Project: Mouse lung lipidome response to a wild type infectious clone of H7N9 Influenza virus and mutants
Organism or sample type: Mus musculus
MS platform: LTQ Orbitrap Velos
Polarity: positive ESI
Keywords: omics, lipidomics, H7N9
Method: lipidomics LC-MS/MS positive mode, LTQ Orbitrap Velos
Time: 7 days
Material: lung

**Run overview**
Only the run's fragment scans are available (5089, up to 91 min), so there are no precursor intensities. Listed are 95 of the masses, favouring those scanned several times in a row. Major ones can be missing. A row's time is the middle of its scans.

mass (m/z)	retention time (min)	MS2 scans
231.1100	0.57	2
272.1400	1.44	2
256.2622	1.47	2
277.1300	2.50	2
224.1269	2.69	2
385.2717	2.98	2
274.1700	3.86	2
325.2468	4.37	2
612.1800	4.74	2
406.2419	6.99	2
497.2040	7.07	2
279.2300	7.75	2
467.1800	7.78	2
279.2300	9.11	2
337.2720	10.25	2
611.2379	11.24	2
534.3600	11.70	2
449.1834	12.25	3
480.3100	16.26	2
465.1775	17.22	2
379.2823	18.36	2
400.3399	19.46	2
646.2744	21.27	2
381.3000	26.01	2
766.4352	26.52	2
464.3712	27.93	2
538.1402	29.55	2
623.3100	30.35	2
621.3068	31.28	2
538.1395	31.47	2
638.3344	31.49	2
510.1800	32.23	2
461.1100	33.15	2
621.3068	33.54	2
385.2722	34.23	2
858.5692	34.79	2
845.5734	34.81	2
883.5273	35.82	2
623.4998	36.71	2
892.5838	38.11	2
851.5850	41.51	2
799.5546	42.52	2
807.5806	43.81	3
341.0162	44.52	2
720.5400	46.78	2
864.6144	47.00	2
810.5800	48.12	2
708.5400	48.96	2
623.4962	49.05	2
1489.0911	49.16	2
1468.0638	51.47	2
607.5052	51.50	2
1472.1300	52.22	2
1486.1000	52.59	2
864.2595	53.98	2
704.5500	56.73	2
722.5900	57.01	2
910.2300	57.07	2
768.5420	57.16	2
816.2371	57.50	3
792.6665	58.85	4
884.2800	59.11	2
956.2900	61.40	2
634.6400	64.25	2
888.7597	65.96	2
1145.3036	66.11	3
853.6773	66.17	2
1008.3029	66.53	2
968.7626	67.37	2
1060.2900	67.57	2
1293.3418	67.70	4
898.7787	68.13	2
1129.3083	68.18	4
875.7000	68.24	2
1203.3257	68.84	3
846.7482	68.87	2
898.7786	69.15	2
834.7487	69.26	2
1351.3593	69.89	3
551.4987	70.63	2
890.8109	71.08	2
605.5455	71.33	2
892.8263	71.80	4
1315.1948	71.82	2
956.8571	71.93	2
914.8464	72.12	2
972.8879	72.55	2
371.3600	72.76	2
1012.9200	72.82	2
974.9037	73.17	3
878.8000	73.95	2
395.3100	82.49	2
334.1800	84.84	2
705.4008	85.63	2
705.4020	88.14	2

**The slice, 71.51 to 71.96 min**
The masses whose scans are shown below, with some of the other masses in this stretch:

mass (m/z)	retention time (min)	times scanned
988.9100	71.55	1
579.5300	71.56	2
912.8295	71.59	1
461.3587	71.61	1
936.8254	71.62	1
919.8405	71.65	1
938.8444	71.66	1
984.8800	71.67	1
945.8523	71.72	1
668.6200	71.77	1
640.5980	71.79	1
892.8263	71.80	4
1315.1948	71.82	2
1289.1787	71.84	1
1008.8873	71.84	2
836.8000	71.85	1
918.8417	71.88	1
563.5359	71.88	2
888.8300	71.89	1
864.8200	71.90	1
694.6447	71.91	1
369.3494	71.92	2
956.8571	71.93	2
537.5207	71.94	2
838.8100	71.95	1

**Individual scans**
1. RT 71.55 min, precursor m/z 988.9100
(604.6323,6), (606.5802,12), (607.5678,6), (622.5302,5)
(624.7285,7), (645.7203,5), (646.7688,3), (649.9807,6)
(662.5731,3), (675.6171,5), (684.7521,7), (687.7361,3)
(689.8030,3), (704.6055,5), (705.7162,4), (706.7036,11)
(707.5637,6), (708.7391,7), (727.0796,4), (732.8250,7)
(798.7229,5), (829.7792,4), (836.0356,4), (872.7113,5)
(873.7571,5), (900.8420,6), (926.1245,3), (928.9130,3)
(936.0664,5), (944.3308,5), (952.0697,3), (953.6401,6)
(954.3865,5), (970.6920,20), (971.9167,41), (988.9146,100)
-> Ion formula probably C63H120NO6+. The selected precursor is its M+2 isotope peak.

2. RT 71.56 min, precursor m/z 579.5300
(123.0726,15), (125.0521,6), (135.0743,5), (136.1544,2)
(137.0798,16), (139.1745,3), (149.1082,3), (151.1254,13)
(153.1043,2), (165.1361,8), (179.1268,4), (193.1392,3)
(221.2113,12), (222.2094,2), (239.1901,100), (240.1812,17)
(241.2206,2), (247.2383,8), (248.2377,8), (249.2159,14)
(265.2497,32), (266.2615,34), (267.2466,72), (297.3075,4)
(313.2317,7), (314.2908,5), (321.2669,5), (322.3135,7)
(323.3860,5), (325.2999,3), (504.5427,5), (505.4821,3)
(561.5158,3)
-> Composition C37H71O4+; not identified further. This scan alone may not settle the call.

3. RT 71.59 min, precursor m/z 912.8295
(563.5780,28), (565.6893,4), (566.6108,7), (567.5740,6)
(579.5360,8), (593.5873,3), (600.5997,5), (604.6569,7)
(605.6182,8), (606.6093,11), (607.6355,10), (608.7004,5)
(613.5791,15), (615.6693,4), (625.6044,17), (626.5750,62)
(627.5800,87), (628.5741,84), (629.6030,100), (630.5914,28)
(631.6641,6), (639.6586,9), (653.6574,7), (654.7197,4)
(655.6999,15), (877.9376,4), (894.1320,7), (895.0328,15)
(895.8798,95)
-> Ion formula probably C59H110NO5+. This scan alone may not settle the call. (p = 0.76).
Peak formulas, by exact mass:
  m/z 605.6182 C41H81O2+
  m/z 606.6093 C44H78+•
  m/z 607.6355 C41H83O2+
  m/z 613.5791 C41H75NO2+•
  m/z 628.5741 C42H76O3+•
  m/z 629.6030 C39H81O5+
  m/z 630.5914 C42H78O3+•
  m/z 653.6574 C46H85O+

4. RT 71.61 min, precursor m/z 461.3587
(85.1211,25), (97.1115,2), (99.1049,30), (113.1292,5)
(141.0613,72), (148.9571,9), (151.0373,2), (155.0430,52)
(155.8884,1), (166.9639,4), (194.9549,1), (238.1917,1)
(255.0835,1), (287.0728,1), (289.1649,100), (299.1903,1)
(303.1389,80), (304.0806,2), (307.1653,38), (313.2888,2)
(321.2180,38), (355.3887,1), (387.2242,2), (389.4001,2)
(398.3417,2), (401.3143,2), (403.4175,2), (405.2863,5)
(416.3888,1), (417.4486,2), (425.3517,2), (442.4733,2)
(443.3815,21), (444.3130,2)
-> Ion formula probably C29H49O4+. This scan alone may not settle the call. Much of the strong signal is not assigned to this ion.

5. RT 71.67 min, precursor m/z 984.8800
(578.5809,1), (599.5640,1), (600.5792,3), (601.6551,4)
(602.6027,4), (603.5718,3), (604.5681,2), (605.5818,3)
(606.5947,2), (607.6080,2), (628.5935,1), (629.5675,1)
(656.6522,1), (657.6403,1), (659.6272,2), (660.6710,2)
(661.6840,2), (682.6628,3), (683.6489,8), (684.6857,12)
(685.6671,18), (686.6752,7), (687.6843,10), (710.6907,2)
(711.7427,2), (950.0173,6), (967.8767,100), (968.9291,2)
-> Ion formula probably C63H116NO6+. The selected precursor is its M+2 isotope peak.

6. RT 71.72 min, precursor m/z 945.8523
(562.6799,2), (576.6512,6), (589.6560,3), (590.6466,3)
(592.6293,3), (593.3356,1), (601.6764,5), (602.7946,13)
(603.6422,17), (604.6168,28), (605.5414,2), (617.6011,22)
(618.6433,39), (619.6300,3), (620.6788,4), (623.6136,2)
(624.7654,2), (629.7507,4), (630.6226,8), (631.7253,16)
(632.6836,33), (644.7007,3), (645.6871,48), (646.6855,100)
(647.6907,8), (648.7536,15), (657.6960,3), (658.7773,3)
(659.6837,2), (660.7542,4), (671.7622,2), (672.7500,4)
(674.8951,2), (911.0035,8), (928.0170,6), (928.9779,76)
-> Ion formula probably C59H113N2O6+. Another ion of the same compound would help confirm this.

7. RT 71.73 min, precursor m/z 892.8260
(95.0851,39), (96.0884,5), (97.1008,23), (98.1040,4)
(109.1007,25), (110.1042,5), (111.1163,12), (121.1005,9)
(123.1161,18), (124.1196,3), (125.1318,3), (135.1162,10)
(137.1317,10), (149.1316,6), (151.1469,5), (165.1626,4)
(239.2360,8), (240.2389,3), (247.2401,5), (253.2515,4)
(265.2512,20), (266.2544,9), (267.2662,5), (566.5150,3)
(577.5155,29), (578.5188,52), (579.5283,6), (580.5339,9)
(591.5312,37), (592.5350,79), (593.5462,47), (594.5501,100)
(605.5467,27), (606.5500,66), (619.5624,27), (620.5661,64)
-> triacylglycerol; TG 53:1; C56H106O6; [M+NH4]+.
Peak formulas, by exact mass:
  m/z 95.0851 C7H11+
  m/z 97.1008 C7H13+
  m/z 109.1007 C8H13+
  m/z 111.1163 C8H15+
  m/z 121.1005 C9H13+
  m/z 123.1161 C9H15+
  m/z 135.1162 C10H15+
  m/z 137.1317 C10H17+
  m/z 149.1316 C11H17+
  m/z 151.1469 C11H19+
  m/z 165.1626 C12H21+
  m/z 239.2360 C16H31O+
  m/z 247.2401 C18H31+
  m/z 265.2512 C18H33O+
  m/z 267.2662 C18H35O+
  m/z 577.5155 C37H69O4+
  m/z 591.5312 C38H71O4+
  m/z 593.5462 C38H73O4+
  m/z 605.5467 C39H73O4+
  m/z 619.5624 C40H75O4+

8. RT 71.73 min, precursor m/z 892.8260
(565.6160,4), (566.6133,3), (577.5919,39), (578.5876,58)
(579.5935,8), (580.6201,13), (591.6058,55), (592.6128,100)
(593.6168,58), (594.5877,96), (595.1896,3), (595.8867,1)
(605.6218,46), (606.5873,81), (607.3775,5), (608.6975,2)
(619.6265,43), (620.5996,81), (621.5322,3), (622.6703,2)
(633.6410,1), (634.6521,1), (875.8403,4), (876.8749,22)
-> Ion formula probably C56H110NO6+. This scan alone may not settle the call.

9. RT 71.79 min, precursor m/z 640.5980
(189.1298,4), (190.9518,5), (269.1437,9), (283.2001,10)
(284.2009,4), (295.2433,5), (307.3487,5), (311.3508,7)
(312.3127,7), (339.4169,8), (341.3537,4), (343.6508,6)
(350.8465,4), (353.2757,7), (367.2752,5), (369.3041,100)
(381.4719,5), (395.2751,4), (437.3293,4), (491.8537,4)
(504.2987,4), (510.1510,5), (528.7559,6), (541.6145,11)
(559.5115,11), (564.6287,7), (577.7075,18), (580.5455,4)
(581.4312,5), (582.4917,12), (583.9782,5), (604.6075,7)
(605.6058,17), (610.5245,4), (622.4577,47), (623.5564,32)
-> Ion formula probably C43H78NO2+. This scan alone may not settle the call.

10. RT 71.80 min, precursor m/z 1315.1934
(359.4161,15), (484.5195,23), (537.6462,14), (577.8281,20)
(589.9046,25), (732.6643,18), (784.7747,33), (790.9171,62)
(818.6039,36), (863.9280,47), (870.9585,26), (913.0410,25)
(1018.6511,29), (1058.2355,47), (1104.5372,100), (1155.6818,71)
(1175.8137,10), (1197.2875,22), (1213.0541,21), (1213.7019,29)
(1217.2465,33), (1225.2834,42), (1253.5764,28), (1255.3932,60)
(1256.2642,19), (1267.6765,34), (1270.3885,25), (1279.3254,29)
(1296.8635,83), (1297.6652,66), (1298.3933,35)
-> Ion formula probably C90H156NO4+. Another ion of the same compound would help confirm this.

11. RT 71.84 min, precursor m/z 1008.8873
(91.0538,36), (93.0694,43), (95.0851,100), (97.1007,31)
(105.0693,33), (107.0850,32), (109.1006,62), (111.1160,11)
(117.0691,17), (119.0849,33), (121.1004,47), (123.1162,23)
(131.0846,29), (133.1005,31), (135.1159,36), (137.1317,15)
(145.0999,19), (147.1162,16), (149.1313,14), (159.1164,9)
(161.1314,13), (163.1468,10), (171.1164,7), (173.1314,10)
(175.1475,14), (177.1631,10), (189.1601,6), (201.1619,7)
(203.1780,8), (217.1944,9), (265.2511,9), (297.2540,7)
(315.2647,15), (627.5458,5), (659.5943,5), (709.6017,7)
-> Ion C65H118NO6+, likely [M+NH4]+ of C65H114O6; structure open. (p = 0.98).
Peak formulas, by exact mass:
  m/z 91.0538 C7H7+
  m/z 93.0694 C7H9+
  m/z 95.0851 C7H11+
  m/z 97.1007 C7H13+
  m/z 105.0693 C8H9+
  m/z 107.0850 C8H11+
  m/z 109.1006 C8H13+
  m/z 111.1160 C8H15+
  m/z 117.0691 C9H9+
  m/z 119.0849 C9H11+
  m/z 121.1004 C9H13+
  m/z 123.1162 C9H15+
  m/z 131.0846 C10H11+
  m/z 133.1005 C10H13+
  m/z 135.1159 C10H15+
  m/z 137.1317 C10H17+
  m/z 145.0999 C11H13+
  m/z 147.1162 C11H15+
  m/z 149.1313 C11H17+
  m/z 159.1164 C12H15+
  m/z 161.1314 C12H17+
  m/z 163.1468 C12H19+
  m/z 171.1164 C13H15+
  m/z 173.1314 C13H17+
  m/z 175.1475 C13H19+
  m/z 177.1631 C13H21+
  m/z 201.1619 C15H21+
  m/z 203.1780 C15H23+
  m/z 217.1944 C16H25+
  m/z 265.2511 C18H33O+
  m/z 659.5943 C43H79O4+

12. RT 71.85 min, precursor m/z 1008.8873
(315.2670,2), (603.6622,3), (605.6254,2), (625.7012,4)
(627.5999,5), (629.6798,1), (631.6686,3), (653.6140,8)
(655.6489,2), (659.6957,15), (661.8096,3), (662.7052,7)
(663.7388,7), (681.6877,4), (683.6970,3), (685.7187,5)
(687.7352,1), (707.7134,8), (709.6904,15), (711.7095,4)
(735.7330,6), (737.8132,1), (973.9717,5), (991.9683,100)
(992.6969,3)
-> Ion formula probably C65H118NO6+. Much of the strong signal is not assigned to this ion.

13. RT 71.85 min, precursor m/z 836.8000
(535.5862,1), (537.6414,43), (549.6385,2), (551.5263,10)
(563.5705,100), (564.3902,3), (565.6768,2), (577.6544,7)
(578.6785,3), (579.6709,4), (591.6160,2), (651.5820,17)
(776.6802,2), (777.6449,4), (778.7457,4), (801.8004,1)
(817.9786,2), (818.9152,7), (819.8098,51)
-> Ion formula probably C53H106NO5+.

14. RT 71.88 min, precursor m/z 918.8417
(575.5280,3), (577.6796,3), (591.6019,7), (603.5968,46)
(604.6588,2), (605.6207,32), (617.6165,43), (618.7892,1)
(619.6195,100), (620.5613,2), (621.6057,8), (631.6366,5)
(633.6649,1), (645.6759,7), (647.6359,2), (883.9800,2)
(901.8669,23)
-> Ion formula probably C58H112NO6+. This scan alone may not settle the call.

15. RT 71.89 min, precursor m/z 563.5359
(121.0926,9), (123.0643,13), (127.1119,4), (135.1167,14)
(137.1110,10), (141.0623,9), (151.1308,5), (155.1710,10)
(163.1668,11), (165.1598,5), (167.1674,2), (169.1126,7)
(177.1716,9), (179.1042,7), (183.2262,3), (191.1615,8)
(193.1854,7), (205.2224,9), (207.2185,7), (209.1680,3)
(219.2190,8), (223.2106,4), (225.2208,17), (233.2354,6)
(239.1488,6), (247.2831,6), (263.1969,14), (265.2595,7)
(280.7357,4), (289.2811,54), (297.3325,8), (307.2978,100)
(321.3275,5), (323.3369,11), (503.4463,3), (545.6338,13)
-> Ion formula probably C37H71O3+. (p = 0.75).
Peak formulas, by exact mass:
  m/z 127.1119 C8H15O+
  m/z 135.1167 C10H15+
  m/z 225.2208 C15H29O+
  m/z 307.2978 C21H39O+

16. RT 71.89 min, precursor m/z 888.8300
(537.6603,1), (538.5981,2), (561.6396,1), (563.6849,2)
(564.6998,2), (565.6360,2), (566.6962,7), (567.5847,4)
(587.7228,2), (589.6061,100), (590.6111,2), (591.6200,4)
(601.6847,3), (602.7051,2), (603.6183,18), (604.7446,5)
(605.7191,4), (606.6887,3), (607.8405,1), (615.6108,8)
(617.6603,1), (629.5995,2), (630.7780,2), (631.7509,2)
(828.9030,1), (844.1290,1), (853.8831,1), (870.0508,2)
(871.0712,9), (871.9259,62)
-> Ion formula probably C57H110NO5+. This scan alone may not settle the call.

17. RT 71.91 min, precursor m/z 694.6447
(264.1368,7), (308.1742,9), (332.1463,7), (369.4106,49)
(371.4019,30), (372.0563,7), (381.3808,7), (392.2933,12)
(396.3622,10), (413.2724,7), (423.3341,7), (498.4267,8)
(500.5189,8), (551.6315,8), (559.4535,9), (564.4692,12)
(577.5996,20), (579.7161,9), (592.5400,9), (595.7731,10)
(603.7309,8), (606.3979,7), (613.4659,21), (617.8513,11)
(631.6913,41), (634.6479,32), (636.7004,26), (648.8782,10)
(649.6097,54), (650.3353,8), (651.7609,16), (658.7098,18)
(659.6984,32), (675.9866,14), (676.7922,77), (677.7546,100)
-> Ion formula probably C47H84NO2+. This scan alone may not settle the call. Much of the strong signal is not assigned to this ion.

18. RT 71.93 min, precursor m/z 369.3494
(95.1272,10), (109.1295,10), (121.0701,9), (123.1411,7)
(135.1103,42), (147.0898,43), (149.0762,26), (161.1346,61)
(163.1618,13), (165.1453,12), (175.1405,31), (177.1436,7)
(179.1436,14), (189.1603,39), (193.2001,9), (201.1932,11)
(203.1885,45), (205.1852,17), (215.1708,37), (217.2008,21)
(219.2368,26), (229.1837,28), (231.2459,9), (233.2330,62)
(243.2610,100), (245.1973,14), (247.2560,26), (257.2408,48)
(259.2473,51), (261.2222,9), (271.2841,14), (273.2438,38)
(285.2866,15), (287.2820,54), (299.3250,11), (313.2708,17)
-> Composition C27H45+; not identified further. This scan alone may not settle the call. Much of the strong signal is not assigned to this ion.

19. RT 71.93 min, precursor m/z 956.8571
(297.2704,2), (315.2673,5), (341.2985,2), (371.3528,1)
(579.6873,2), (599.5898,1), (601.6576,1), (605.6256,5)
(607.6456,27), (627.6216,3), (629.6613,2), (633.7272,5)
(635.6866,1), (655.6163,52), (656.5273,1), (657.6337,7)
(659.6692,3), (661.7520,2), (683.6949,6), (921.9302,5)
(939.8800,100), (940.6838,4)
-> Ion formula probably C61H114NO6+. This scan alone may not settle the call. Much of the strong signal is not assigned to this ion.

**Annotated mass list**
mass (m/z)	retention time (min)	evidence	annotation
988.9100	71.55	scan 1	perhaps an isotope peak of C63H120NO6+
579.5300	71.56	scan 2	probably C37H71O4+
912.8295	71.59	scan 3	tentatively C59H110NO5+
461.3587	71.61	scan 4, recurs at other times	tentatively C29H49O4+ (the spectrum may be mixed) (perhaps background, or a peak's tail)
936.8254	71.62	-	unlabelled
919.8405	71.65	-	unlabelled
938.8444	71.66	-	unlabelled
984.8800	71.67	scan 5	perhaps an isotope peak of C63H116NO6+
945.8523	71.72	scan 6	tentatively C59H113N2O6+
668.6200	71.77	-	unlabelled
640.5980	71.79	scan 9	tentatively C43H78NO2+
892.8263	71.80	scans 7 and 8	TG 53:1, C56H106O6 [M+NH4]+
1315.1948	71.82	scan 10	tentatively C90H156NO4+
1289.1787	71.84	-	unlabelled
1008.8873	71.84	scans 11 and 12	probably C65H114O6 [M+NH4]+
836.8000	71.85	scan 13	tentatively C53H106NO5+
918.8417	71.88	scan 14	tentatively C58H112NO6+
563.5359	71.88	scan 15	tentatively C37H71O3+
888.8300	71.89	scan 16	tentatively C57H110NO5+
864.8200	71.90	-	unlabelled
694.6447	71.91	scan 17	tentatively C47H84NO2+ (the spectrum may be mixed)
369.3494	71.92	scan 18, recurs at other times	probably C27H45+ (the spectrum may be mixed) (perhaps background, or a peak's tail)
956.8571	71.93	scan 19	tentatively C61H114NO6+ (the spectrum may be mixed)
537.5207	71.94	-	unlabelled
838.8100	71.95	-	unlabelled